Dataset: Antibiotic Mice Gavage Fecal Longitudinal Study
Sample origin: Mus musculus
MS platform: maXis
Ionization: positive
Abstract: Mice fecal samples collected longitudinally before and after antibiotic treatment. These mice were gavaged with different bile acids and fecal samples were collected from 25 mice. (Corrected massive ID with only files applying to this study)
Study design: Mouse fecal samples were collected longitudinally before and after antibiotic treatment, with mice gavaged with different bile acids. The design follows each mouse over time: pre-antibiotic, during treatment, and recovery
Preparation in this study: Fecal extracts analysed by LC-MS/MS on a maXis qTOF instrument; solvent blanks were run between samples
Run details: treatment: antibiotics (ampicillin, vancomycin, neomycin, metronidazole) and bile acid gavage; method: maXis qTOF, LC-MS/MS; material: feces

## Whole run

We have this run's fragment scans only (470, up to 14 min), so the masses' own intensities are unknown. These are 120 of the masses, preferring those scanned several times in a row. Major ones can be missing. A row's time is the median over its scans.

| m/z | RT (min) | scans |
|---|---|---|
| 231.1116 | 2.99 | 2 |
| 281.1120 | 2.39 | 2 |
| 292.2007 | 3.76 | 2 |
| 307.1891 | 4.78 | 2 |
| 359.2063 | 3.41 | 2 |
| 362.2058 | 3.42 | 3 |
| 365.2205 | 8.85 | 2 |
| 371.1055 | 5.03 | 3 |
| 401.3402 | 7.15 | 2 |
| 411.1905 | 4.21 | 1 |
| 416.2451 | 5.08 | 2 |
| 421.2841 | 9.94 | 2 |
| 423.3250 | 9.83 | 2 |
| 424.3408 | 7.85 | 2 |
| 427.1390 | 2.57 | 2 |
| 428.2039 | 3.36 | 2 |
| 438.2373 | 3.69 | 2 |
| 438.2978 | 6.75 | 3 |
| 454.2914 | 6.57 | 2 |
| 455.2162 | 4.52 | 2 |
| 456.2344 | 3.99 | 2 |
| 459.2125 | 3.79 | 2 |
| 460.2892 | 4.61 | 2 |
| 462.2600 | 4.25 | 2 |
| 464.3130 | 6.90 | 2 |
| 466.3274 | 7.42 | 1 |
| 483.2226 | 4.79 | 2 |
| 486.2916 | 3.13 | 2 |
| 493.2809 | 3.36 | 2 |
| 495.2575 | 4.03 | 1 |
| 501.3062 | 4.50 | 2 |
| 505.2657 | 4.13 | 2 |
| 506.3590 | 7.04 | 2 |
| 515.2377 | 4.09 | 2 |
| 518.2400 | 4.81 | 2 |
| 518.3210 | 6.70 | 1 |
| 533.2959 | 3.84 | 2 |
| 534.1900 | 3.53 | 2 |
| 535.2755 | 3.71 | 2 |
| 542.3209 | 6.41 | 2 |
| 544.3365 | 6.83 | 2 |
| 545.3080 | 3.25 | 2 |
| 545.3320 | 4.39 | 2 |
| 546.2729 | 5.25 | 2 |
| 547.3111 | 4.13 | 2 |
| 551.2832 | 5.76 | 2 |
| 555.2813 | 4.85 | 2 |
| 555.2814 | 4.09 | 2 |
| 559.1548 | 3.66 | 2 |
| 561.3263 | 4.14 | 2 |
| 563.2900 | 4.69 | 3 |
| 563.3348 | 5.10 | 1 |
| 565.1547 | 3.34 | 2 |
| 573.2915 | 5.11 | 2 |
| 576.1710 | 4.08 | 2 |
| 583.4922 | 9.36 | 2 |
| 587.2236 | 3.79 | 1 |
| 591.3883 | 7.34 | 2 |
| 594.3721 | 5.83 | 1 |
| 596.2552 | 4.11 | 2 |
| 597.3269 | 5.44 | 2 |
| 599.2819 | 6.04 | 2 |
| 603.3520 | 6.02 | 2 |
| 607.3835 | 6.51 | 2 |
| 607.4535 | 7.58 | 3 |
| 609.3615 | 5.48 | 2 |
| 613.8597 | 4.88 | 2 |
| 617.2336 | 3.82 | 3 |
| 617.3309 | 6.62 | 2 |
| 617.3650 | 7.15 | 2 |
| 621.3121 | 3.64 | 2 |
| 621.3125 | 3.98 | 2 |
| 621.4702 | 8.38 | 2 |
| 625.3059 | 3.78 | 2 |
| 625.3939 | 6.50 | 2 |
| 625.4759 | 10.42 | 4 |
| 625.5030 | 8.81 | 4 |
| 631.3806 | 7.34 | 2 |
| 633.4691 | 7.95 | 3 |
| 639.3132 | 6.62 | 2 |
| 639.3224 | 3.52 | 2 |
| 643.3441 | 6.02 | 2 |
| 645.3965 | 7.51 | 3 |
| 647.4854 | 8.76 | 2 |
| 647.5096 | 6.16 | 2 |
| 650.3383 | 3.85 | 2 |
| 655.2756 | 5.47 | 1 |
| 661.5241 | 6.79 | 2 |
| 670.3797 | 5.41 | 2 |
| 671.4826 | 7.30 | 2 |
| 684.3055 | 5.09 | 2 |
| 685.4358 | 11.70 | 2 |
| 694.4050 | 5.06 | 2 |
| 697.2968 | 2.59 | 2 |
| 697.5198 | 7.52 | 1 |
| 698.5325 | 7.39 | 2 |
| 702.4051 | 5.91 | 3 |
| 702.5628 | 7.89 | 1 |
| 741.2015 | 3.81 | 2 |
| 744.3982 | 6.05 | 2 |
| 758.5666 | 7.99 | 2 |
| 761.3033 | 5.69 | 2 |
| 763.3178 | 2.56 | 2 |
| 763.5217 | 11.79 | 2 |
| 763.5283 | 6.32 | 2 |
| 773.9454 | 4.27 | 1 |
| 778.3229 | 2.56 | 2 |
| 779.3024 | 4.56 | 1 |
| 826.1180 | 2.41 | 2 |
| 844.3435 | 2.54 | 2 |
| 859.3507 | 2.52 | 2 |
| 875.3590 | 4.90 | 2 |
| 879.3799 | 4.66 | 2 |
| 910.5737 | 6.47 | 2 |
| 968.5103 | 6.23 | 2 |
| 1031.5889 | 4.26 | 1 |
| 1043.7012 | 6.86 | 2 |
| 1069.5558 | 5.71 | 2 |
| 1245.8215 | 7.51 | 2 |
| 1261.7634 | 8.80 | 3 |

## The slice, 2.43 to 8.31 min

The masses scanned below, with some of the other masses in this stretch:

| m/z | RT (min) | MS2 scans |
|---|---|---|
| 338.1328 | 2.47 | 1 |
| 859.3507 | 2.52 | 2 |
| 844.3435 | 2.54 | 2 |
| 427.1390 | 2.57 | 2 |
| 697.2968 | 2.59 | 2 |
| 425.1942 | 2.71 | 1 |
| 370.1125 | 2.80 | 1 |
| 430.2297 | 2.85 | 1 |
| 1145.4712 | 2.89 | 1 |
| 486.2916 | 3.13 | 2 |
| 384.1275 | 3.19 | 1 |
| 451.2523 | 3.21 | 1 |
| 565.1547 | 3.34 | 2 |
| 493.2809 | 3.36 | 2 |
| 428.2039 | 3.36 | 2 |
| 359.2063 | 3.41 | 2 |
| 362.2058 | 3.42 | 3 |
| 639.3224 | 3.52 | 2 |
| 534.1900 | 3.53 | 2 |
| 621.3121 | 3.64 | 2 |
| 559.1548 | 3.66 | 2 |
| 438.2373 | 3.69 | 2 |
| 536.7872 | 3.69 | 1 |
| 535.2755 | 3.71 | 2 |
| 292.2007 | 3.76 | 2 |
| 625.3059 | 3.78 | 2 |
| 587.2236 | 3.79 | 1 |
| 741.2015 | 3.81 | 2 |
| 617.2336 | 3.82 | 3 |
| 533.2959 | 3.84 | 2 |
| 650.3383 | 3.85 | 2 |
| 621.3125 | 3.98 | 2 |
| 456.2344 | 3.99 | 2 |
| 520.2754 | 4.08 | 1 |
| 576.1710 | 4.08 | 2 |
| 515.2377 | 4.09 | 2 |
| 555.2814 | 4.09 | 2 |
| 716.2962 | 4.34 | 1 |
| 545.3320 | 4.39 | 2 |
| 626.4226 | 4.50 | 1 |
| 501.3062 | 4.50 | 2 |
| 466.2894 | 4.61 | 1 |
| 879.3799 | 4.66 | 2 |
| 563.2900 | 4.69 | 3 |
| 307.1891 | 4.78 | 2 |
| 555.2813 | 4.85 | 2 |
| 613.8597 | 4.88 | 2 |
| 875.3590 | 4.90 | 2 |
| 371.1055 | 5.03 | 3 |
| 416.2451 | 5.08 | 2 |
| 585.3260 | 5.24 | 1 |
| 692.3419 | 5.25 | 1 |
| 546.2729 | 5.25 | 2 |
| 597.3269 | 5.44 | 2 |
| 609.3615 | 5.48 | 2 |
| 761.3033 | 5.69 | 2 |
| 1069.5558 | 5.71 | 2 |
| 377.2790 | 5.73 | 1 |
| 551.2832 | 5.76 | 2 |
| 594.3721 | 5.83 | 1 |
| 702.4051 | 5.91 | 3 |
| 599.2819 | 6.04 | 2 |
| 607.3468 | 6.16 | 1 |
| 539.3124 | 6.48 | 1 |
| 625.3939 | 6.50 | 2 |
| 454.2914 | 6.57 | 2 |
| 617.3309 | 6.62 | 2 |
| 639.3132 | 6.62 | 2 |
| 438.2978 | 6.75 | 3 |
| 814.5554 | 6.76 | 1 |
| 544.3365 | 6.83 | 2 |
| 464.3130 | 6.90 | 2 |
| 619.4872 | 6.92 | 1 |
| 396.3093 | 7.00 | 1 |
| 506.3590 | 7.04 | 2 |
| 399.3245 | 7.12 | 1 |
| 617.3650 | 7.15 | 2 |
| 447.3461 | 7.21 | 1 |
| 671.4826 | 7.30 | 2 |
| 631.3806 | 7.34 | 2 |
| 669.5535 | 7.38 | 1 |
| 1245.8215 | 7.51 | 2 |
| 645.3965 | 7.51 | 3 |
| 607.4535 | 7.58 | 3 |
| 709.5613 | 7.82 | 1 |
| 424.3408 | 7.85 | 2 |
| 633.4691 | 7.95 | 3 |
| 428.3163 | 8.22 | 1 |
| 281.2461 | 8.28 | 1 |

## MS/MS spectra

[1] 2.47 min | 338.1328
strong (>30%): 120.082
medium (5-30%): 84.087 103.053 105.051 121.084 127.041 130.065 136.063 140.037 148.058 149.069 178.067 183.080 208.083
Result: Ion formula probably C15H20N3O6+. This scan alone may not settle the call.

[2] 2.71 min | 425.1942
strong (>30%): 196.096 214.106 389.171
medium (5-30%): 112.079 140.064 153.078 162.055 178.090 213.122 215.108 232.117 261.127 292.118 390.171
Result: Unknown.

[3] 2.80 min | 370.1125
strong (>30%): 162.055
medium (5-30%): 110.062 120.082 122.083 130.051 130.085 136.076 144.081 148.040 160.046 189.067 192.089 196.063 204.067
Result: By mass alone: 144.081 C10H10N+, 136.076 C8H10NO+.

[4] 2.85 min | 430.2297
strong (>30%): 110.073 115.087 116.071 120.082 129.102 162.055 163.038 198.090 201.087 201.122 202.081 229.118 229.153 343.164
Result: By mass alone: 116.071 C5H10NO2+, 115.087 C5H11N2O+.

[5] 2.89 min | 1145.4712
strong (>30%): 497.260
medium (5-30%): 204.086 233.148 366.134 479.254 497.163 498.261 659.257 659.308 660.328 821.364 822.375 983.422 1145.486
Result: Neutral losses: C6H10O5 to 983.422, C12H20O10 to 821.364.

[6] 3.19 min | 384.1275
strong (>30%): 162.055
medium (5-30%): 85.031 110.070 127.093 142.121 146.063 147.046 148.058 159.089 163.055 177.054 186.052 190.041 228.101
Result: Ion formula probably C17H22NO9+. This scan alone may not settle the call.
Annotated peaks:
- 162.055: C9H8NO2+
- 177.054: C10H9O3+
- 186.052: C8H10O5+•
- 228.101: C14H14NO2+

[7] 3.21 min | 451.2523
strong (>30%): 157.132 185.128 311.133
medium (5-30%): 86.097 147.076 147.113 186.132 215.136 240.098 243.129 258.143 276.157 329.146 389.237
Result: By mass alone: 147.076 C5H11N2O3+, 86.097 C5H12N+.

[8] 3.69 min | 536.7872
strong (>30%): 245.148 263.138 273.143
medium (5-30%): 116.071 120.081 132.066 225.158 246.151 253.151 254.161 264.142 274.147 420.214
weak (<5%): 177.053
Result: By mass alone: 132.066 C5H10NO3+, 120.081 C8H10N+, 116.071 C5H10NO2+.

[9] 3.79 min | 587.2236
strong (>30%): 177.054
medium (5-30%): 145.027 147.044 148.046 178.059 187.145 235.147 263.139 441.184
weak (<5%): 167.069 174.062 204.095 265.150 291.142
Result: Ion C29H35N2O11+, likely [M+H]+ of C29H34N2O11; structure open.
Annotated peaks:
- 145.027: C9H5O2+
- 147.044: C9H7O2+
- 177.054: C10H9O3+
- 187.145: C9H19N2O2+
- 235.147: C18H19+
- 263.139: C14H19N2O3+
- 291.142: C13H23O7+
- 441.184: C20H29N2O9+

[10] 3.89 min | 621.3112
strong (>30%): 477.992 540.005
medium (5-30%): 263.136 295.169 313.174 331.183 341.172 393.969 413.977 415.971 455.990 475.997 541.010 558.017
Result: Unassigned.

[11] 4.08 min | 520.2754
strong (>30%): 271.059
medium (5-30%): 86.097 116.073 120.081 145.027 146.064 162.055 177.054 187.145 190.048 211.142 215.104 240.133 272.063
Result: By mass alone: 120.081 C8H10N+, 86.097 C5H12N+. Commonly read as 120.081 (phenylalanine immonium), though other structures fit.

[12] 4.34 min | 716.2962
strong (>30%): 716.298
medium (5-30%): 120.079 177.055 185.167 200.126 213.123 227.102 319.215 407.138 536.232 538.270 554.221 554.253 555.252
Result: Neutral losses: C6H12O6 to 536.232.

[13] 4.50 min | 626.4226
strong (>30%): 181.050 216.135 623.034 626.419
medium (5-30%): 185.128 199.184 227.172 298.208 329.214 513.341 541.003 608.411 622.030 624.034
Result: Neutral losses: H2O to 608.411.

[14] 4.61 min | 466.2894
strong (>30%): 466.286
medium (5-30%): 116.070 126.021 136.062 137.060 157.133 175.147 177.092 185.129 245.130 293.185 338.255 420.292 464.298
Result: By mass alone: 116.070 C5H10NO2+.

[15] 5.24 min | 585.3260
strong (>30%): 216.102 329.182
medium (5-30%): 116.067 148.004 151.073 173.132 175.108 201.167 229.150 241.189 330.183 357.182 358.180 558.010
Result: By mass alone: 173.132 C13H17+.

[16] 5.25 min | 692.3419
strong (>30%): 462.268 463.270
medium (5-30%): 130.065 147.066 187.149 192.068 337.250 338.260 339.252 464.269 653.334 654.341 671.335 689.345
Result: Ion formula probably C36H54NO10S+. This scan alone may not settle the call.
Annotated peaks:
- 130.065: C9H8N+
- 192.068: C7H14NO3S+
- 337.250: C24H33O+
- 338.260: C24H34O+•
- 339.252: C20H35O4+
- 464.269: C22H42NO7S+
- 653.334: C34H53O10S+ loss of C2HN

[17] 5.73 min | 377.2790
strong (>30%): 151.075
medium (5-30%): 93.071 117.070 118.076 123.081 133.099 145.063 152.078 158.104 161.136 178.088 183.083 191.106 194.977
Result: Ion C22H37N2O3+, likely [M+H]+ of C22H36N2O3; structure open.
Annotated peaks:
- 93.071: C7H9+
- 117.070: C9H9+
- 151.075: C9H11O2+
- 191.106: C12H15O2+

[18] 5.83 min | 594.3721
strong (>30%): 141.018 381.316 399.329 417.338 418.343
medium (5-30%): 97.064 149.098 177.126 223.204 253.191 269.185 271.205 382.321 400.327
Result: Ion formula probably C33H53O9+. The selected precursor is its M+1 isotope peak.

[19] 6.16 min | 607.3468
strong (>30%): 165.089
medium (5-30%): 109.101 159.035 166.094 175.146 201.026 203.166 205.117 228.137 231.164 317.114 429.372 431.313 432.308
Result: By mass alone: 109.101 C8H13+.

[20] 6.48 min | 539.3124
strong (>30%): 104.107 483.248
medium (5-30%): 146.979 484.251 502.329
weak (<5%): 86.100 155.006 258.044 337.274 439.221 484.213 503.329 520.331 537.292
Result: Neutral losses: C4H8 to 483.248. By mass alone: 104.107 C5H14NO+. Commonly read as 104.107 (choline), though other structures fit.

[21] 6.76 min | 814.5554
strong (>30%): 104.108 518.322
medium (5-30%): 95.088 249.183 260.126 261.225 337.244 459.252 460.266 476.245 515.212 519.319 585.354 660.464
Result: Ion formula probably C44H81NO10P+. This scan alone may not settle the call.
Ranked candidates:
- p-isopgf2-pc, CCCCCCCCCCCCCCCC(=O)OCC(COP(=O)([O-])OCC[N+](C)(C)C)OC(=O)CCCC=CCC1C(O)CC(O)C1C=CC(O)CCCCC as [M+H-H2O]+ (4%)
- CCCCCCCCCCCCCCC=COCC(COP(=O)([O-])OCC[N+](C)(C)C)OC(=O)CCCC=CCC1C(O)CC(=O)C1C=CC(O)CCCCC as [M+H]+ (3%)
- none of these (93%)
Annotated peaks:
- 104.108: C5H14NO+
- 260.126: C8H23NO6P+
- 459.252: C23H40O7P+
- 460.266: C19H43NO9P+
- 518.322: C26H49NO7P+
- 519.319: C29H45NO7+•
- 585.354: C31H54O8P+

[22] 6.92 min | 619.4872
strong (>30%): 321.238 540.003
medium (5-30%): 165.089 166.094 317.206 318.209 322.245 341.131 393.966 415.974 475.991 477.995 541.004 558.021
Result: Ion formula probably C36H68NaO6+. This scan alone may not settle the call. Much of the strong signal is not assigned to this ion.

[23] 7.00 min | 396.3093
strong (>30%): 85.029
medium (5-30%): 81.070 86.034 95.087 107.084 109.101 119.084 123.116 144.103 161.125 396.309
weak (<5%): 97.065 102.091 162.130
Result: Ion formula C23H42NO4+; adduct and structure open. This scan alone may not settle the call.
Annotated peaks:
- 81.070: C6H9+
- 85.029: C4H5O2+
- 97.065: C6H9O+
- 107.084: C8H11+
- 109.101: C8H13+
- 396.309: C23H42NO4+ (precursor)

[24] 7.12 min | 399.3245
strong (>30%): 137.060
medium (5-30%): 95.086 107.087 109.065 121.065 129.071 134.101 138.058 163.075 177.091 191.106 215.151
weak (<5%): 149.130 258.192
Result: Ion formula probably C27H43O2+.
Ranked candidates for C27H42O2 [M+H]+:
- CC(=CCCC1(C)CCc2cc(O)cc(C)c2O1)CCC=C(C)CCCC(C)C (9%)
- CC(C)CCCC(C)C1CCC2C3CCC45OC4C(=O)C=CC5(C)C3CCC12C (5%)
- CC(C)CCCC(C)C1CCC2C3CC=C4CC(=O)C(=O)CC4(C)C3CCC12C (4%)
- none of these (82%)
Annotated peaks:
- 95.086: C7H11+
- 109.065: C7H9O+
- 121.065: C8H9O+
- 137.060: C8H9O2+
- 163.075: C10H11O2+
- 177.091: C11H13O2+
- 191.106: C12H15O2+

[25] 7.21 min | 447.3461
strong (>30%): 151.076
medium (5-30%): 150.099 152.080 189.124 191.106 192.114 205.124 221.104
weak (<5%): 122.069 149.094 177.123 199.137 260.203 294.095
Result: Ion formula C28H47O4+; adduct and structure open. This scan alone may not settle the call.
Ranked candidates for C28H46O4 [M+H]+:
- 13'-Carboxy-gamma-tocopherol, Cc1c(O)cc2c(c1C)OC(C)(CCCC(C)CCCC(C)CCCC(C)C(=O)O)CC2 (11%)
- none of these (89%)
Annotated peaks:
- 151.076: C9H11O2+
- 191.106: C12H15O2+

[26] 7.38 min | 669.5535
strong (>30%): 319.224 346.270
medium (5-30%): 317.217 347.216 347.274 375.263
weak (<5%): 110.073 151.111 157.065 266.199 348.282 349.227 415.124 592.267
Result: Ion formula probably C40H74N2NaO4+.
Annotated peaks:
- 151.111: C10H15O+
- 346.270: C20H37NNaO2+

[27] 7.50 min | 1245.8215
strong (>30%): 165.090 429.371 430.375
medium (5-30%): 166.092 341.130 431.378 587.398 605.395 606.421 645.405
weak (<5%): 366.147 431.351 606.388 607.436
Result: Ion formula probably C70H117O18+.
Annotated peaks:
- 165.090: C10H13O2+
- 341.130: C27H17+
- 429.371: C29H49O2+
- 431.351: C28H47O3+

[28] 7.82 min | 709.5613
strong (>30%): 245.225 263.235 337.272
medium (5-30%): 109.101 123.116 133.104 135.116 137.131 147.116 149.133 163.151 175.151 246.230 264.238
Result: Ion formula C42H77O8+; adduct and structure open.
Annotated peaks:
- 109.101: C8H13+
- 123.116: C9H15+
- 135.116: C10H15+
- 137.131: C10H17+
- 147.116: C11H15+
- 149.133: C11H17+
- 245.225: C18H29+
- 337.272: C21H37O3+

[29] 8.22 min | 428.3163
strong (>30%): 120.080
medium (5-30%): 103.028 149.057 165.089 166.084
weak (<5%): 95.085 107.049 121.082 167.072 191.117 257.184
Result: Ion C27H42NO3+, likely [M+H]+ of C27H41NO3; structure open. Class: Carboxylic acids and derivatives. This scan alone may not settle the call.
Annotated peaks:
- 95.085: C7H11+
- 107.049: C7H7O+
- 120.080: C8H10N+

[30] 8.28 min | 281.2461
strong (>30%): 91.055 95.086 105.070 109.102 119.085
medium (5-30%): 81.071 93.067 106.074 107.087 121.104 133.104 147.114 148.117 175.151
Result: Ion formula C18H33O2+; adduct and structure open. This scan alone may not settle the call.
Annotated peaks:
- 95.086: C7H11+
- 105.070: C8H9+
- 109.102: C8H13+
- 119.085: C9H11+

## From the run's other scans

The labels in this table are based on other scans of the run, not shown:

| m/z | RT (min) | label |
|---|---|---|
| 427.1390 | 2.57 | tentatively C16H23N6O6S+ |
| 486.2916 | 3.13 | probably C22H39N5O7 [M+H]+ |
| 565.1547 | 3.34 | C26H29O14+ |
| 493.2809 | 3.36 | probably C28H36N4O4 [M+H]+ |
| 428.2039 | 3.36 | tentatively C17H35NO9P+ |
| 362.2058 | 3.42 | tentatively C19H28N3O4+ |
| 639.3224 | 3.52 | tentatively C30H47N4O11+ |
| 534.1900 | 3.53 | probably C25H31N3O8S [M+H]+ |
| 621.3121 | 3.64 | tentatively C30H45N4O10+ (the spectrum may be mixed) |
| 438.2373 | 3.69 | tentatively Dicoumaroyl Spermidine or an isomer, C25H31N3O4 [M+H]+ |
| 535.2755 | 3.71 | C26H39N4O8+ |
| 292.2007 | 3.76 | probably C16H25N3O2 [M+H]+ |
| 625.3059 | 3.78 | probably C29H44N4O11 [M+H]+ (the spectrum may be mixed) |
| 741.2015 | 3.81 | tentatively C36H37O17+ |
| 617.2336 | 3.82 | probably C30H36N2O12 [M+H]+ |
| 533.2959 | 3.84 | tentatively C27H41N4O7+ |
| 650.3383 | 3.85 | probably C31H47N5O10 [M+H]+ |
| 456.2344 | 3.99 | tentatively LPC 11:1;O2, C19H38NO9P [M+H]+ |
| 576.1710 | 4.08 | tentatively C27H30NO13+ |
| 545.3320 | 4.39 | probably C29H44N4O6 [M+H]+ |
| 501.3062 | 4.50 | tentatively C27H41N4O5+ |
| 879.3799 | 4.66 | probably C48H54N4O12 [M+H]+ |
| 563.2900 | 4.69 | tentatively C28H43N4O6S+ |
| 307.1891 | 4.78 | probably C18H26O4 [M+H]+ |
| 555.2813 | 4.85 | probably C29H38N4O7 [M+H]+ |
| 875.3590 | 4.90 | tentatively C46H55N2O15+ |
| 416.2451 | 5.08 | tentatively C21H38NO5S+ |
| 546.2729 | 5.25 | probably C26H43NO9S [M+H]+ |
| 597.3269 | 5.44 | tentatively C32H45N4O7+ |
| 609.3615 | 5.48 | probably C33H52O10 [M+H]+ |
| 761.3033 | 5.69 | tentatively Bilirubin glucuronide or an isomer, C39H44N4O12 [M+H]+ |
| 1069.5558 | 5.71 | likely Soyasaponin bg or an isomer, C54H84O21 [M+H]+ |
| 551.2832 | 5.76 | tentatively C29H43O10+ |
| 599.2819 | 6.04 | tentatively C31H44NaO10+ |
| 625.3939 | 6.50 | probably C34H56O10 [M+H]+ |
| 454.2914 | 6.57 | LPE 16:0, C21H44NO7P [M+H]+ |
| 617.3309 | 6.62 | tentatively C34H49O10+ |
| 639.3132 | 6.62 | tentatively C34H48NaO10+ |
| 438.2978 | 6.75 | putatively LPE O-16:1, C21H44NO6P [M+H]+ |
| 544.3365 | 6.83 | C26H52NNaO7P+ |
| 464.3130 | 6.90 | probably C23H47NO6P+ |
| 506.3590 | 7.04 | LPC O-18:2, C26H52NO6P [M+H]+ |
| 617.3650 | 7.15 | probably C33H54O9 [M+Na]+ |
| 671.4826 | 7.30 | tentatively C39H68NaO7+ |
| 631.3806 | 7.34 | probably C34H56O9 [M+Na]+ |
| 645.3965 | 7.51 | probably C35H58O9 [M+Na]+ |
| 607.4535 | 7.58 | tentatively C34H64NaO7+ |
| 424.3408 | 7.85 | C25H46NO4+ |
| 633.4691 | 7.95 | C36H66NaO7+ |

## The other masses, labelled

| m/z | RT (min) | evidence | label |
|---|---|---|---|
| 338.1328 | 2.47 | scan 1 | tentatively C15H20N3O6+ |
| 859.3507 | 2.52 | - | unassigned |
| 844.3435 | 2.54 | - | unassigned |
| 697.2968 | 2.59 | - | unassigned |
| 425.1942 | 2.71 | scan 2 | unassigned |
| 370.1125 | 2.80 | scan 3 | unassigned |
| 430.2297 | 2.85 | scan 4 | unassigned |
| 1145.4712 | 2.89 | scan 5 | unassigned |
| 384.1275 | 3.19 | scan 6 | tentatively C17H22NO9+ |
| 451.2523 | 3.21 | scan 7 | unassigned |
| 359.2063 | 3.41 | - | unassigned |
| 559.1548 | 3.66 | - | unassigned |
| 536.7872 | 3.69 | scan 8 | unassigned |
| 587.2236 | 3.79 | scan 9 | probably C29H34N2O11 [M+H]+ |
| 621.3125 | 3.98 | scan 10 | unassigned |
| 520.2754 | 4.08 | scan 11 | unassigned |
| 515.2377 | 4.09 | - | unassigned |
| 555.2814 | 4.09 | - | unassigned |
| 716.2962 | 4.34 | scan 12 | unassigned |
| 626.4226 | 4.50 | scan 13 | unassigned |
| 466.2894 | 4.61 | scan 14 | unassigned |
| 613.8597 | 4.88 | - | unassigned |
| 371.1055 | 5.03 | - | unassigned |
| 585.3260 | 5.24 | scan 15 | unassigned |
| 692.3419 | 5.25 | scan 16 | tentatively C36H54NO10S+ |
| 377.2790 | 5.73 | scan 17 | probably C22H36N2O3 [M+H]+ |
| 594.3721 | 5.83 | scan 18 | perhaps an isotope peak of C33H53O9+ |
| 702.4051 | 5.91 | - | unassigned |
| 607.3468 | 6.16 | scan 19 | unassigned |
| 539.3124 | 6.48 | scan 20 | unassigned |
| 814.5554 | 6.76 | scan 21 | tentatively C44H81NO10P+ |
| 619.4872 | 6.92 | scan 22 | tentatively C36H68NaO6+ (the spectrum may be mixed) |
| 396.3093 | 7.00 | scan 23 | probably C23H42NO4+ |
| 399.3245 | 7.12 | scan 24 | tentatively C27H43O2+ |
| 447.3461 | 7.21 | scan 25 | probably C28H47O4+ |
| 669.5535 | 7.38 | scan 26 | tentatively C40H74N2NaO4+ |
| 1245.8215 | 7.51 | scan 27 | tentatively C70H117O18+ |
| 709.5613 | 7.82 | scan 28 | C42H77O8+ |
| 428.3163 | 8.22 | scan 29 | probably C27H41NO3 [M+H]+ |
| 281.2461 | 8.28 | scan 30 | probably C18H33O2+ |